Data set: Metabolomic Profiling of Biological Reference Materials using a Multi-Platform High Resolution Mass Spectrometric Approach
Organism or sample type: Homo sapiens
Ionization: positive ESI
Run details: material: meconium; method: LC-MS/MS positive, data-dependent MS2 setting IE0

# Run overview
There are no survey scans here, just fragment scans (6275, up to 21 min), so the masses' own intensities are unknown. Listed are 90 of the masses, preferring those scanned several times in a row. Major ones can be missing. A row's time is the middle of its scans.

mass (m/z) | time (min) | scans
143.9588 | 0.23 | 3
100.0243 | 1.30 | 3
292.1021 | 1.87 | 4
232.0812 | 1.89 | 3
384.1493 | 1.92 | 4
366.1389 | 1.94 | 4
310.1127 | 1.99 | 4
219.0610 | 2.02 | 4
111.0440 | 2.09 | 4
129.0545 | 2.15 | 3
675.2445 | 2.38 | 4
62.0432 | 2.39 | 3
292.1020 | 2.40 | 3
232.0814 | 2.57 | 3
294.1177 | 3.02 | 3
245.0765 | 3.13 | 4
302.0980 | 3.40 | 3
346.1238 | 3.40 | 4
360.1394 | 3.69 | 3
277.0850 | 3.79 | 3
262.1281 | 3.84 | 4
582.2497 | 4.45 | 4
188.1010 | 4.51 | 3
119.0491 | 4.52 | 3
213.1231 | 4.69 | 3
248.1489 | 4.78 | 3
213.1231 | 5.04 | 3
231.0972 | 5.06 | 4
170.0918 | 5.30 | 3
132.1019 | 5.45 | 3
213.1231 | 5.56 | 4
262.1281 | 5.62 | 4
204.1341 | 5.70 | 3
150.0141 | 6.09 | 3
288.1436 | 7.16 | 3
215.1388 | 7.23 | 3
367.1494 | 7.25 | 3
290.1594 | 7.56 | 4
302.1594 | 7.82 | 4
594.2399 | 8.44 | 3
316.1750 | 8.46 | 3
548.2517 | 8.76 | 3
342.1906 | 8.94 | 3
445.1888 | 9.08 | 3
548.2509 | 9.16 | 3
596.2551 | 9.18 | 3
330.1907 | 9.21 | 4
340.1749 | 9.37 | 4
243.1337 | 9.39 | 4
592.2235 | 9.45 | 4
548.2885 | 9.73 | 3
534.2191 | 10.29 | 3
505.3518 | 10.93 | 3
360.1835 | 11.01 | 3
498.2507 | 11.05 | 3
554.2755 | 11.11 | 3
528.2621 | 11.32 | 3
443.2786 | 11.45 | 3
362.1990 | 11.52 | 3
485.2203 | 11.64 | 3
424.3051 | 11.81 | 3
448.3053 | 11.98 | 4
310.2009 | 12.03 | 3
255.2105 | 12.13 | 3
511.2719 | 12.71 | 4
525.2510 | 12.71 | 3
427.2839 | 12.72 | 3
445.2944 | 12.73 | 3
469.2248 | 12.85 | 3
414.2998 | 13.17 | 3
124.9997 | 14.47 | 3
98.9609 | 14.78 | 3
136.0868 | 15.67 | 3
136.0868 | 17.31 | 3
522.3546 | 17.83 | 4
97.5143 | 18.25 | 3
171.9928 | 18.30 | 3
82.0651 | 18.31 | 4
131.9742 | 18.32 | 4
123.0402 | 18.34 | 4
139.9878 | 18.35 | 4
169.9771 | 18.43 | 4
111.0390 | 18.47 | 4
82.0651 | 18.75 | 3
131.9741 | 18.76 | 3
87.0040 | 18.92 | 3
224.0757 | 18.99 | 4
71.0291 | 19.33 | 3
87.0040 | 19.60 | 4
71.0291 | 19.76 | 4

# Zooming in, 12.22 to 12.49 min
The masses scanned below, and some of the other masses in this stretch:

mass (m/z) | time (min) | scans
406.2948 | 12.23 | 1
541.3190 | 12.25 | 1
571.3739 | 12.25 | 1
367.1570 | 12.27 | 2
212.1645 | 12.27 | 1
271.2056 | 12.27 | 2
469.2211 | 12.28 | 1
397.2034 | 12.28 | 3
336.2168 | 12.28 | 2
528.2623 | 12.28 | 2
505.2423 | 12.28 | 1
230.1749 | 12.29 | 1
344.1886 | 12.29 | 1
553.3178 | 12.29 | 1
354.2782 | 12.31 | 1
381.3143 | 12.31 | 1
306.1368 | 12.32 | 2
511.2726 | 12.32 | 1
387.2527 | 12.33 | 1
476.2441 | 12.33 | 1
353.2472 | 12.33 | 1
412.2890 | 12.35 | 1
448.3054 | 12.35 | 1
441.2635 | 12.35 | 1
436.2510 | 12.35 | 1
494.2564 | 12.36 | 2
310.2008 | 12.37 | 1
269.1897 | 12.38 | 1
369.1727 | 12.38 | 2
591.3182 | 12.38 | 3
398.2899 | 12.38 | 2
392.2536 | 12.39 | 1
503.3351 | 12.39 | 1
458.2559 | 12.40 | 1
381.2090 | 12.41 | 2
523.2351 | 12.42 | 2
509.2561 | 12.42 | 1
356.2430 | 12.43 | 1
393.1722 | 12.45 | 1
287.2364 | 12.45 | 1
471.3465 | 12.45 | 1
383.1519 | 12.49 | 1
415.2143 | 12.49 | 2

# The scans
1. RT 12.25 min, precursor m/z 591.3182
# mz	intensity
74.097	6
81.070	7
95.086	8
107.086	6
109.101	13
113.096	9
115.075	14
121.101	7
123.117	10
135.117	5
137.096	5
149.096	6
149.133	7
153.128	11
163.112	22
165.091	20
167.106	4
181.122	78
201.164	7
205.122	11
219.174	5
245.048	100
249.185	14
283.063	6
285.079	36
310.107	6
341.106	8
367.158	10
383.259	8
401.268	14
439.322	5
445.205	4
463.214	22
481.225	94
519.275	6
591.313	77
Small ions: 163.112 C11H15O+, 153.128 C10H17O+, 149.133 C11H17+, 149.096 C10H13O+, 137.096 C9H13O+, 135.117 C10H15+, 123.117 C9H15+, 121.101 C9H13+, 115.075 C6H11O2+, 113.096 C7H13O+, 109.101 C8H13+, 107.086 C8H11+, 95.086 C7H11+, 81.070 C6H9+, 74.097 C4H12N+.

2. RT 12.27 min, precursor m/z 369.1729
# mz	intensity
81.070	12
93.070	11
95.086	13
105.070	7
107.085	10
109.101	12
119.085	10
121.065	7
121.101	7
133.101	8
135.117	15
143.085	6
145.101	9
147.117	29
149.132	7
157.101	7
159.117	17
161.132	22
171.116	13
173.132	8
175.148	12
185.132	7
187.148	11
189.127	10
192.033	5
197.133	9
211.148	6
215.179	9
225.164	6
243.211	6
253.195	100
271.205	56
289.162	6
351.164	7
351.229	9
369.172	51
Likely formula C19H28O5S ([M+H]+, ion C19H29O5S+). Class: Steroids and steroid derivatives.
Peaks: 81.070: C6H9+; 93.070: C7H9+; 95.086: C7H11+; 105.070: C8H9+; 107.085: C8H11+; 109.101: C8H13+; 119.085: C9H11+; 121.065: C8H9O+; 121.101: C9H13+; 133.101: C10H13+; 135.117: C10H15+; 143.085: C11H11+; 145.101: C11H13+; 147.117: C11H15+; 149.132: C11H17+; 157.101: C12H13+; 159.117: C12H15+; 161.132: C12H17+; 171.116: C13H15+; 173.132: C13H17+; 175.148: C13H19+; 185.132: C14H17+; 187.148: C14H19+; 189.127: C13H17O+; 197.133: C15H17+; 211.148: C16H19+; 215.179: C16H23+; 225.164: C17H21+; 243.211: C18H27+; 271.205: C19H27O+ (H2O4S lost); 289.162: C18H25OS+ (CH4O4 lost); 369.172: precursor

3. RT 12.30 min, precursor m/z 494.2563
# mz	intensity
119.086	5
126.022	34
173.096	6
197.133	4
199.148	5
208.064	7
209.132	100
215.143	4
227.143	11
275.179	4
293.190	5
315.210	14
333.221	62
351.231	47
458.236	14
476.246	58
Ion formula C26H40NO6S+; adduct and structure open. Class: Steroids and steroid derivatives.
Candidates, with the chance of each: CC(CCC(=O)NCCS(=O)(=O)O)C1CCC2C3C(O)CC4=CC(=O)CCC4(C)C3CC(O)C12C as [M+H-H2O]+ (in silico): 0.12; CC(CCC(=O)NCCS(=O)(=O)O)C1CCC2C3C=CC4=CC(=O)CCC4(C)C3CC(O)C12C as [M+H]+ (in silico): 0.09; other: 0.79
Peaks: 119.086: C9H11+; 126.022: C2H8NO3S+; 173.096: C12H13O+; 197.133: C15H17+; 199.148: C15H19+; 208.064: C7H14NO4S+; 209.132: C16H17+; 215.143: C15H19O+; 227.143: C16H19O+; 293.190: C21H25O+; 315.210: C24H27+; 333.221: C24H29O+; 351.231: C24H31O2+; 458.236: C26H36NO4S+ (2 H2O lost); 476.246: C26H38NO5S+ (H2O lost)

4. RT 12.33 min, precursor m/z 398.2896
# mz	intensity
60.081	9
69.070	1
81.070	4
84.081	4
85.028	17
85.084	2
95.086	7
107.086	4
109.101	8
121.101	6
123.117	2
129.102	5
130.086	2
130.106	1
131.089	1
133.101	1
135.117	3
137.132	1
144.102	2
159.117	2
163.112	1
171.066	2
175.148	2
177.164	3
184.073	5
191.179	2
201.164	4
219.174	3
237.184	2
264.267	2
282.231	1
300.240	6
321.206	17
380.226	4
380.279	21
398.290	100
acylcarnitine; CAR 15:2;O; C22H39NO5; [M+H]+.
Peaks: 60.081: C3H10N+; 69.070: C5H9+; 81.070: C6H9+; 84.081: C5H10N+; 85.028: C4H5O2+; 95.086: C7H11+; 107.086: C8H11+; 109.101: C8H13+; 121.101: C9H13+; 123.117: C9H15+; 130.086: C6H12NO2+; 133.101: C10H13+; 135.117: C10H15+; 137.132: C10H17+; 144.102: C7H14NO2+; 159.117: C12H15+; 163.112: C11H15O+; 171.066: C8H11O4+; 175.148: C13H19+; 177.164: C13H21+; 191.179: C14H23+; 201.164: C15H21+; 219.174: C15H23O+; 237.184: C15H25O2+; 264.267: C18H34N+; 321.206: C19H29O4+; 380.279: C22H38NO4+ (H2O lost); 398.290: precursor

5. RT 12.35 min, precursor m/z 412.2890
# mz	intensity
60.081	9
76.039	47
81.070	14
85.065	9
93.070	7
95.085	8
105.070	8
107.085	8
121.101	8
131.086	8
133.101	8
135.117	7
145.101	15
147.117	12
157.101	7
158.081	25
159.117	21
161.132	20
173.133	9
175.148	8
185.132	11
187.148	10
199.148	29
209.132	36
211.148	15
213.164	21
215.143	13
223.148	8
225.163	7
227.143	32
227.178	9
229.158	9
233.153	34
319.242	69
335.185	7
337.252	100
Small ions: 173.133 C13H17+, 161.132 C12H17+, 159.117 C12H15+, 158.081 C7H12NO3+, 157.101 C12H13+, 147.117 C11H15+, 145.101 C11H13+, 135.117 C10H15+, 133.101 C10H13+, 131.086 C10H11+, 121.101 C9H13+, 107.085 C8H11+, 105.070 C8H9+, 95.085 C7H11+, 93.070 C7H9+, 85.065 C5H9O+, 81.070 C6H9+, 76.039 C2H6NO2+, 60.081 C3H10N+.

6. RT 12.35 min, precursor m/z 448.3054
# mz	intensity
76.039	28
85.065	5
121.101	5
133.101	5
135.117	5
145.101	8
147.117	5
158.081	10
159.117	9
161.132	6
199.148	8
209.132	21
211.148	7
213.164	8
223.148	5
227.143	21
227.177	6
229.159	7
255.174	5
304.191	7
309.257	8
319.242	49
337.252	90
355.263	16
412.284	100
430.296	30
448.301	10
glycocholic acid, C26H43NO6, [M+H-H2O]+, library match (level 2). SMILES CC(CCC(=O)NCC(=O)O)C1CCC2C3C(O)CC4CC(O)CCC4(C)C3CC(O)C12C. Compound class: Lipids and lipid-like molecules > Steroids and steroid derivatives.
Peaks: 76.039: C2H6NO2+; 85.065: C5H9O+; 121.101: C9H13+; 133.101: C10H13+; 135.117: C10H15+; 145.101: C11H13+; 147.117: C11H15+; 158.081: C7H12NO3+; 159.117: C12H15+; 161.132: C12H17+; 199.148: C15H19+; 209.132: C16H17+; 211.148: C16H19+; 213.164: C16H21+; 223.148: C17H19+; 227.143: C16H19O+; 229.159: C16H21O+; 309.257: C23H33+; 319.242: C24H31+; 337.252: C24H33O+; 355.263: C24H35O2+ (C2H7NO3 lost); 412.284: C26H38NO3+ (2 H2O lost); 430.296: C26H40NO4+ (H2O lost); 448.301: precursor

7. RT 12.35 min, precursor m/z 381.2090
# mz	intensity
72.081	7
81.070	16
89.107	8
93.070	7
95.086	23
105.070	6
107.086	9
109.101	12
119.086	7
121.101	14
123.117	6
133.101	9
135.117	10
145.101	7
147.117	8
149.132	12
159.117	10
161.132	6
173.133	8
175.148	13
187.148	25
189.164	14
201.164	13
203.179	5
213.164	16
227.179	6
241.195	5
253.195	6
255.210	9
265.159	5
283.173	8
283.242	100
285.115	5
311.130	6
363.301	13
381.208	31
Tentative composition C21H33O4S+. Class: Steroids and steroid derivatives.
Peaks: 81.070: C6H9+; 93.070: C7H9+; 95.086: C7H11+; 105.070: C8H9+; 107.086: C8H11+; 109.101: C8H13+; 119.086: C9H11+; 121.101: C9H13+; 123.117: C9H15+; 133.101: C10H13+; 135.117: C10H15+; 145.101: C11H13+; 147.117: C11H15+; 149.132: C11H17+; 159.117: C12H15+; 161.132: C12H17+; 173.133: C13H17+; 175.148: C13H19+; 187.148: C14H19+; 189.164: C14H21+; 201.164: C15H21+; 203.179: C15H23+; 213.164: C16H21+; 227.179: C17H23+; 241.195: C18H25+; 253.195: C19H25+; 255.210: C19H27+; 265.159: C19H21O+; 283.173: C16H27O2S+ (C5H6O2 lost); 283.242: C21H31+ (H2O4S lost); 285.115: C14H21O4S+ (C7H12 lost); 311.130: C16H23O4S+ (C5H10 lost); 381.208: precursor

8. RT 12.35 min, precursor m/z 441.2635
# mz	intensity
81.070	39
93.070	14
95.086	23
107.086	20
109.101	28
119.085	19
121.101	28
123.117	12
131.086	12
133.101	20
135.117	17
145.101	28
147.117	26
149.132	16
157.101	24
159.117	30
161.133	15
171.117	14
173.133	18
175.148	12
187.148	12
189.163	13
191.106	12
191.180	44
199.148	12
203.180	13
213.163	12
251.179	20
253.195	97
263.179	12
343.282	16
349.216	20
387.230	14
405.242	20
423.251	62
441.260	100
Precursor loses 2 H2O to 405.242. Small ions: 173.133 C13H17+, 171.117 C13H15+, 161.133 C12H17+, 159.117 C12H15+, 157.101 C12H13+, 149.132 C11H17+, 147.117 C11H15+, 145.101 C11H13+, 135.117 C10H15+, 133.101 C10H13+, 131.086 C10H11+, 123.117 C9H15+, 121.101 C9H13+, 119.085 C9H11+, 109.101 C8H13+, 107.086 C8H11+, 95.086 C7H11+, 93.070 C7H9+, 81.070 C6H9+.

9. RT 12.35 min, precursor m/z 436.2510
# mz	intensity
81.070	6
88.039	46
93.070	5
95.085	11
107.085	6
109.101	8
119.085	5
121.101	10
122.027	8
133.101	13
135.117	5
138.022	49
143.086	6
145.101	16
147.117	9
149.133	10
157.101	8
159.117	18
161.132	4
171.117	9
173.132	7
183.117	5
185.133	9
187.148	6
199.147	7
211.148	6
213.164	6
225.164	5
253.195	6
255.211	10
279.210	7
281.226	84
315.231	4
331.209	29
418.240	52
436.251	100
Tentative composition C24H38NO4S+.
Peaks: 81.070: C6H9+; 88.039: C3H6NO2+; 93.070: C7H9+; 95.085: C7H11+; 107.085: C8H11+; 109.101: C8H13+; 119.085: C9H11+; 121.101: C9H13+; 122.027: C3H8NO2S+; 133.101: C10H13+; 135.117: C10H15+; 138.022: C3H8NO3S+; 143.086: C11H11+; 145.101: C11H13+; 147.117: C11H15+; 149.133: C11H17+; 157.101: C12H13+; 159.117: C12H15+; 161.132: C12H17+; 171.117: C13H15+; 173.132: C13H17+; 183.117: C14H15+; 185.133: C14H17+; 187.148: C14H19+; 199.147: C15H19+; 211.148: C16H19+; 213.164: C16H21+; 225.164: C17H21+; 253.195: C19H25+; 255.211: C19H27+; 279.210: C21H27+; 281.226: C21H29+; 315.231: C21H31O2+; 331.209: C21H31OS+; 418.240: C24H36NO3S+ (H2O lost); 436.251: precursor

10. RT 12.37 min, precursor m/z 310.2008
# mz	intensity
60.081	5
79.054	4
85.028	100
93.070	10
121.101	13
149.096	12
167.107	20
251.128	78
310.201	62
Lipid: CAR 10:3 (C17H27NO4, [M+H]+).
Peaks: 60.081: C3H10N+; 79.054: C6H7+; 85.028: C4H5O2+; 93.070: C7H9+; 121.101: C9H13+; 149.096: C10H13O+; 167.107: C10H15O2+; 251.128: C14H19O4+ (C3H9N lost); 310.201: precursor

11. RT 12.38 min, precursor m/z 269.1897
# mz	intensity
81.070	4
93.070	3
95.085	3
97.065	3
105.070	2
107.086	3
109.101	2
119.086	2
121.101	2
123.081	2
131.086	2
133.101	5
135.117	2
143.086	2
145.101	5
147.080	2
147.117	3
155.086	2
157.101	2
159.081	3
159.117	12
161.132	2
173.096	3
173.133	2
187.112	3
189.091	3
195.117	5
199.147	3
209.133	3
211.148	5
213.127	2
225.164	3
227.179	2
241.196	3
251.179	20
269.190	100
Ion formula C19H25O+; adduct and structure open. Class: Steroids and steroid derivatives.
Peaks: 81.070: C6H9+; 93.070: C7H9+; 95.085: C7H11+; 97.065: C6H9O+; 105.070: C8H9+; 107.086: C8H11+; 109.101: C8H13+; 119.086: C9H11+; 121.101: C9H13+; 123.081: C8H11O+; 131.086: C10H11+; 133.101: C10H13+; 135.117: C10H15+; 143.086: C11H11+; 145.101: C11H13+; 147.080: C10H11O+; 147.117: C11H15+; 155.086: C12H11+; 157.101: C12H13+; 159.081: C11H11O+; 159.117: C12H15+; 161.132: C12H17+; 173.096: C12H13O+ (C7H12 lost); 173.133: C13H17+ (C6H8O lost); 187.112: C13H15O+ (C6H10 lost); 195.117: C15H15+ (C4H10O lost); 199.147: C15H19+ (C4H6O lost); 209.133: C16H17+ (C3H8O lost); 211.148: C16H19+ (C3H6O lost); 213.127: C15H17O+ (C4H8 lost); 225.164: C17H21+ (C2H4O lost); 227.179: C17H23+ (C2H2O lost); 241.196: C18H25+ (CO lost); 251.179: C19H23+ (H2O lost); 269.190: precursor

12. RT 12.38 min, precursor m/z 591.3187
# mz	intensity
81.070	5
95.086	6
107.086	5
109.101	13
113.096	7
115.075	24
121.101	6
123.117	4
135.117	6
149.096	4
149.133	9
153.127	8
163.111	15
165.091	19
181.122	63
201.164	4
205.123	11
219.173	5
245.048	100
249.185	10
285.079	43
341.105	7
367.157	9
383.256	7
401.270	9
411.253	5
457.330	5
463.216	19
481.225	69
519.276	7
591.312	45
Small ions: 163.111 C11H15O+, 153.127 C10H17O+, 149.133 C11H17+, 135.117 C10H15+, 121.101 C9H13+, 115.075 C6H11O2+, 113.096 C7H13O+, 109.101 C8H13+, 95.086 C7H11+.

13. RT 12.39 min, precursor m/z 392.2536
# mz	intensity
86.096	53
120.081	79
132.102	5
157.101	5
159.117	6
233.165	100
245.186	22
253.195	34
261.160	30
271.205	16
[M+H]+ of C21H33N3O4; a weak lead is Phe-Leu-Ile, CCC(C)C(NC(=O)C(CC(C)C)NC(=O)C(N)Cc1ccccc1)C(=O)O or something close to it. Class: Polypeptides.
Peaks: 86.096: C5H12N+; 120.081: C8H10N+; 132.102: C6H14NO2+; 157.101: C12H13+; 159.117: C12H15+; 233.165: C14H21N2O+; 245.186: C12H25N2O3+; 253.195: C19H25+; 261.160: C15H21N2O2+; 271.205: C19H27O+

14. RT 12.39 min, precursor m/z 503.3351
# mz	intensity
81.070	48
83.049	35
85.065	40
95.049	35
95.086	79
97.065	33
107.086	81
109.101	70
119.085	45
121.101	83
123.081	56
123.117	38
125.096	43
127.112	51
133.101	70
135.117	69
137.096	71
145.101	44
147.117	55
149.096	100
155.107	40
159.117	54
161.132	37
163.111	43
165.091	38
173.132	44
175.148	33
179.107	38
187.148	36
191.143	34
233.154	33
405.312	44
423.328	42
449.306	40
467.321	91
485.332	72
Ion formula C30H47O6+; adduct and structure open.
Peaks: 81.070: C6H9+; 83.049: C5H7O+; 85.065: C5H9O+; 95.049: C6H7O+; 95.086: C7H11+; 97.065: C6H9O+; 107.086: C8H11+; 109.101: C8H13+; 119.085: C9H11+; 121.101: C9H13+; 123.081: C8H11O+; 123.117: C9H15+; 125.096: C8H13O+; 127.112: C8H15O+; 133.101: C10H13+; 135.117: C10H15+; 137.096: C9H13O+; 145.101: C11H13+; 147.117: C11H15+; 149.096: C10H13O+; 155.107: C9H15O2+; 159.117: C12H15+; 161.132: C12H17+; 163.111: C11H15O+; 165.091: C10H13O2+; 173.132: C13H17+; 175.148: C13H19+; 179.107: C11H15O2+; 187.148: C14H19+; 191.143: C13H19O+; 233.154: C15H21O2+; 449.306: C30H41O3+ (3 H2O lost)

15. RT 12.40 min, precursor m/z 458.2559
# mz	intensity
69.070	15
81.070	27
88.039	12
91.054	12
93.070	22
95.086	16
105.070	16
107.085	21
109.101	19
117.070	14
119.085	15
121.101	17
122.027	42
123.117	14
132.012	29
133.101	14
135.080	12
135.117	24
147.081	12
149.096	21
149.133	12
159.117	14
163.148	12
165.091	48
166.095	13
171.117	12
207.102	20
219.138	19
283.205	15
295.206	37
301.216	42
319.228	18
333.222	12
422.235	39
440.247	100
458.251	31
Tentative composition C23H40NO6S+.
Peaks: 69.070: C5H9+; 81.070: C6H9+; 88.039: C3H6NO2+; 91.054: C7H7+; 93.070: C7H9+; 95.086: C7H11+; 105.070: C8H9+; 107.085: C8H11+; 109.101: C8H13+; 117.070: C9H9+; 119.085: C9H11+; 121.101: C9H13+; 122.027: C3H8NO2S+; 123.117: C9H15+; 132.012: C4H6NO2S+; 133.101: C10H13+; 135.080: C9H11O+; 135.117: C10H15+; 147.081: C10H11O+; 149.096: C10H13O+; 149.133: C11H17+; 159.117: C12H15+; 163.148: C12H19+; 165.091: C10H13O2+; 171.117: C13H15+; 207.102: C12H15O3+; 219.138: C14H19O2+; 283.205: C20H27O+; 295.206: C21H27O+; 301.216: C20H29O2+; 319.228: C20H31O3+; 422.235: C23H36NO4S+ (2 H2O lost); 440.247: C23H38NO5S+ (H2O lost)

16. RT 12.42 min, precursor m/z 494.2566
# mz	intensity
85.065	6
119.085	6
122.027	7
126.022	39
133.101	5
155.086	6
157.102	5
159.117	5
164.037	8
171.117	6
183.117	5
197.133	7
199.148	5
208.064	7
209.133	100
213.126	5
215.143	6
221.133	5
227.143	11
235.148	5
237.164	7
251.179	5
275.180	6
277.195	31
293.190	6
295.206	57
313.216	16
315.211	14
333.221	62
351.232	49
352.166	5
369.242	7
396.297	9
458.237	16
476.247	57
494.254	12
Ion formula C26H40NO6S+; adduct and structure open. Class: Steroids and steroid derivatives.
Peaks: 85.065: C5H9O+; 119.085: C9H11+; 122.027: C3H8NO2S+; 126.022: C2H8NO3S+; 133.101: C10H13+; 155.086: C12H11+; 157.102: C12H13+; 159.117: C12H15+; 164.037: C5H10NO3S+; 171.117: C13H15+; 183.117: C14H15+; 197.133: C15H17+; 199.148: C15H19+; 208.064: C7H14NO4S+; 209.133: C16H17+; 213.126: C15H17O+; 215.143: C15H19O+; 221.133: C17H17+; 227.143: C16H19O+; 235.148: C18H19+; 237.164: C18H21+; 251.179: C19H23+; 277.195: C21H25+; 293.190: C21H25O+; 295.206: C21H27O+; 313.216: C21H29O2+; 315.211: C24H27+; 333.221: C24H29O+; 351.232: C24H31O2+; 369.242: C24H33O3+; 458.237: C26H36NO4S+ (2 H2O lost); 476.247: C26H38NO5S+ (H2O lost); 494.254: precursor

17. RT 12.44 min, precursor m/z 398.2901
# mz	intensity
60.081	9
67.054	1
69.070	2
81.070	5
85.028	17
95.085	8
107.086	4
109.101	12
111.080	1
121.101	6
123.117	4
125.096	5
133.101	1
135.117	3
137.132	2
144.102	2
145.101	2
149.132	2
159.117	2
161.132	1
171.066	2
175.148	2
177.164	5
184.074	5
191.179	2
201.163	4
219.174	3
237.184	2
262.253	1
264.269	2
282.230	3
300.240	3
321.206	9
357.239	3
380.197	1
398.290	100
Lipid: CAR 15:2;O (C22H39NO5, [M+H]+).
Peaks: 60.081: C3H10N+; 67.054: C5H7+; 69.070: C5H9+; 81.070: C6H9+; 85.028: C4H5O2+; 95.085: C7H11+; 107.086: C8H11+; 109.101: C8H13+; 111.080: C7H11O+; 121.101: C9H13+; 123.117: C9H15+; 125.096: C8H13O+; 133.101: C10H13+; 135.117: C10H15+; 137.132: C10H17+; 144.102: C7H14NO2+; 145.101: C11H13+; 149.132: C11H17+; 159.117: C12H15+; 161.132: C12H17+; 171.066: C8H11O4+; 175.148: C13H19+; 177.164: C13H21+; 191.179: C14H23+; 201.163: C15H21+; 219.174: C15H23O+; 237.184: C15H25O2+; 262.253: C18H32N+; 264.269: C18H34N+; 321.206: C19H29O4+; 398.290: precursor

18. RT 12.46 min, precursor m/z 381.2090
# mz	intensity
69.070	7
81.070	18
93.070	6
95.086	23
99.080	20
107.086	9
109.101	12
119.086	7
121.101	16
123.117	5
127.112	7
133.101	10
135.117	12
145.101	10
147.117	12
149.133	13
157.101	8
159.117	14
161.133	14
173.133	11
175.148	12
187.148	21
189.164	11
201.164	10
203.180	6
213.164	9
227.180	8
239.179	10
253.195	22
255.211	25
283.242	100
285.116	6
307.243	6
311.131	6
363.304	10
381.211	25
Tentative composition C21H33O4S+. Class: Steroids and steroid derivatives.
Peaks: 69.070: C5H9+; 81.070: C6H9+; 93.070: C7H9+; 95.086: C7H11+; 99.080: C6H11O+; 107.086: C8H11+; 109.101: C8H13+; 119.086: C9H11+; 121.101: C9H13+; 123.117: C9H15+; 127.112: C8H15O+; 133.101: C10H13+; 135.117: C10H15+; 145.101: C11H13+; 147.117: C11H15+; 149.133: C11H17+; 157.101: C12H13+; 159.117: C12H15+; 161.133: C12H17+; 173.133: C13H17+; 175.148: C13H19+; 187.148: C14H19+; 189.164: C14H21+; 201.164: C15H21+; 203.180: C15H23+; 213.164: C16H21+; 227.180: C17H23+; 239.179: C18H23+; 253.195: C19H25+; 255.211: C19H27+; 283.242: C21H31+ (H2O4S lost); 285.116: C14H21O4S+ (C7H12 lost); 311.131: C16H23O4S+ (C5H10 lost); 381.211: precursor

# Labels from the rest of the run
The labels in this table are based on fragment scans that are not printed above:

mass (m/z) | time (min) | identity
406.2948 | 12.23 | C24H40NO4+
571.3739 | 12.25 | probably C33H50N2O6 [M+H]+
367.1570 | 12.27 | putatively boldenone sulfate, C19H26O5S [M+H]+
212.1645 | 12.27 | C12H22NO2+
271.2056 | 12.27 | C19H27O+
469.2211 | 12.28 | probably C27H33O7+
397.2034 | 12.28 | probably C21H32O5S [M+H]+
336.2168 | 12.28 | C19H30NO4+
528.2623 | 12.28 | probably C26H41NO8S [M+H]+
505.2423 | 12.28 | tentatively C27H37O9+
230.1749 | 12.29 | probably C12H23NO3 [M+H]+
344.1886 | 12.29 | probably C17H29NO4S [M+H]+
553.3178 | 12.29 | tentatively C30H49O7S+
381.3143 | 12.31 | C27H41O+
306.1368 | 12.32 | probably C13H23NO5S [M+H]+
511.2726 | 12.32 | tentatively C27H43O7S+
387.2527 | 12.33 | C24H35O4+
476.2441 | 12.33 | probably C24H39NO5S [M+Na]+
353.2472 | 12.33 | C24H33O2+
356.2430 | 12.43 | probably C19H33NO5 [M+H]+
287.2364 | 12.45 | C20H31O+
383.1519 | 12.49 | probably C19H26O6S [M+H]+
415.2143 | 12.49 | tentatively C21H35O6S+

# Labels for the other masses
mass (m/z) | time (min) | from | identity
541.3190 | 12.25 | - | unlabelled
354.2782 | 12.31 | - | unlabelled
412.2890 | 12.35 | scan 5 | unlabelled
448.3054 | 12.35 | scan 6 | putatively glycocholic acid, C26H43NO6 [M+H-H2O]+
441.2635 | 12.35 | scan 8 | unlabelled
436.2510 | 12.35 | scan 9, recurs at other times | tentatively C24H38NO4S+ (perhaps background, or a peak's tail)
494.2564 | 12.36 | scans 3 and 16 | C26H40NO6S+
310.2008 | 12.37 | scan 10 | CAR 10:3, C17H27NO4 [M+H]+
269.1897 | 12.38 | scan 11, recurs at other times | C19H25O+ (perhaps background, or a peak's tail)
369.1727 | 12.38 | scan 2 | probably C19H28O5S [M+H]+
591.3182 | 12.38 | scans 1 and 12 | unlabelled
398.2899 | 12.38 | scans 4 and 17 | CAR 15:2;O, C22H39NO5 [M+H]+
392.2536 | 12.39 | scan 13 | tentatively Phe-Leu-Ile or an isomer, C21H33N3O4 [M+H]+
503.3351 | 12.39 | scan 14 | C30H47O6+
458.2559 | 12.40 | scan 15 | tentatively C23H40NO6S+
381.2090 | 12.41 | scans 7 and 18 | tentatively C21H33O4S+
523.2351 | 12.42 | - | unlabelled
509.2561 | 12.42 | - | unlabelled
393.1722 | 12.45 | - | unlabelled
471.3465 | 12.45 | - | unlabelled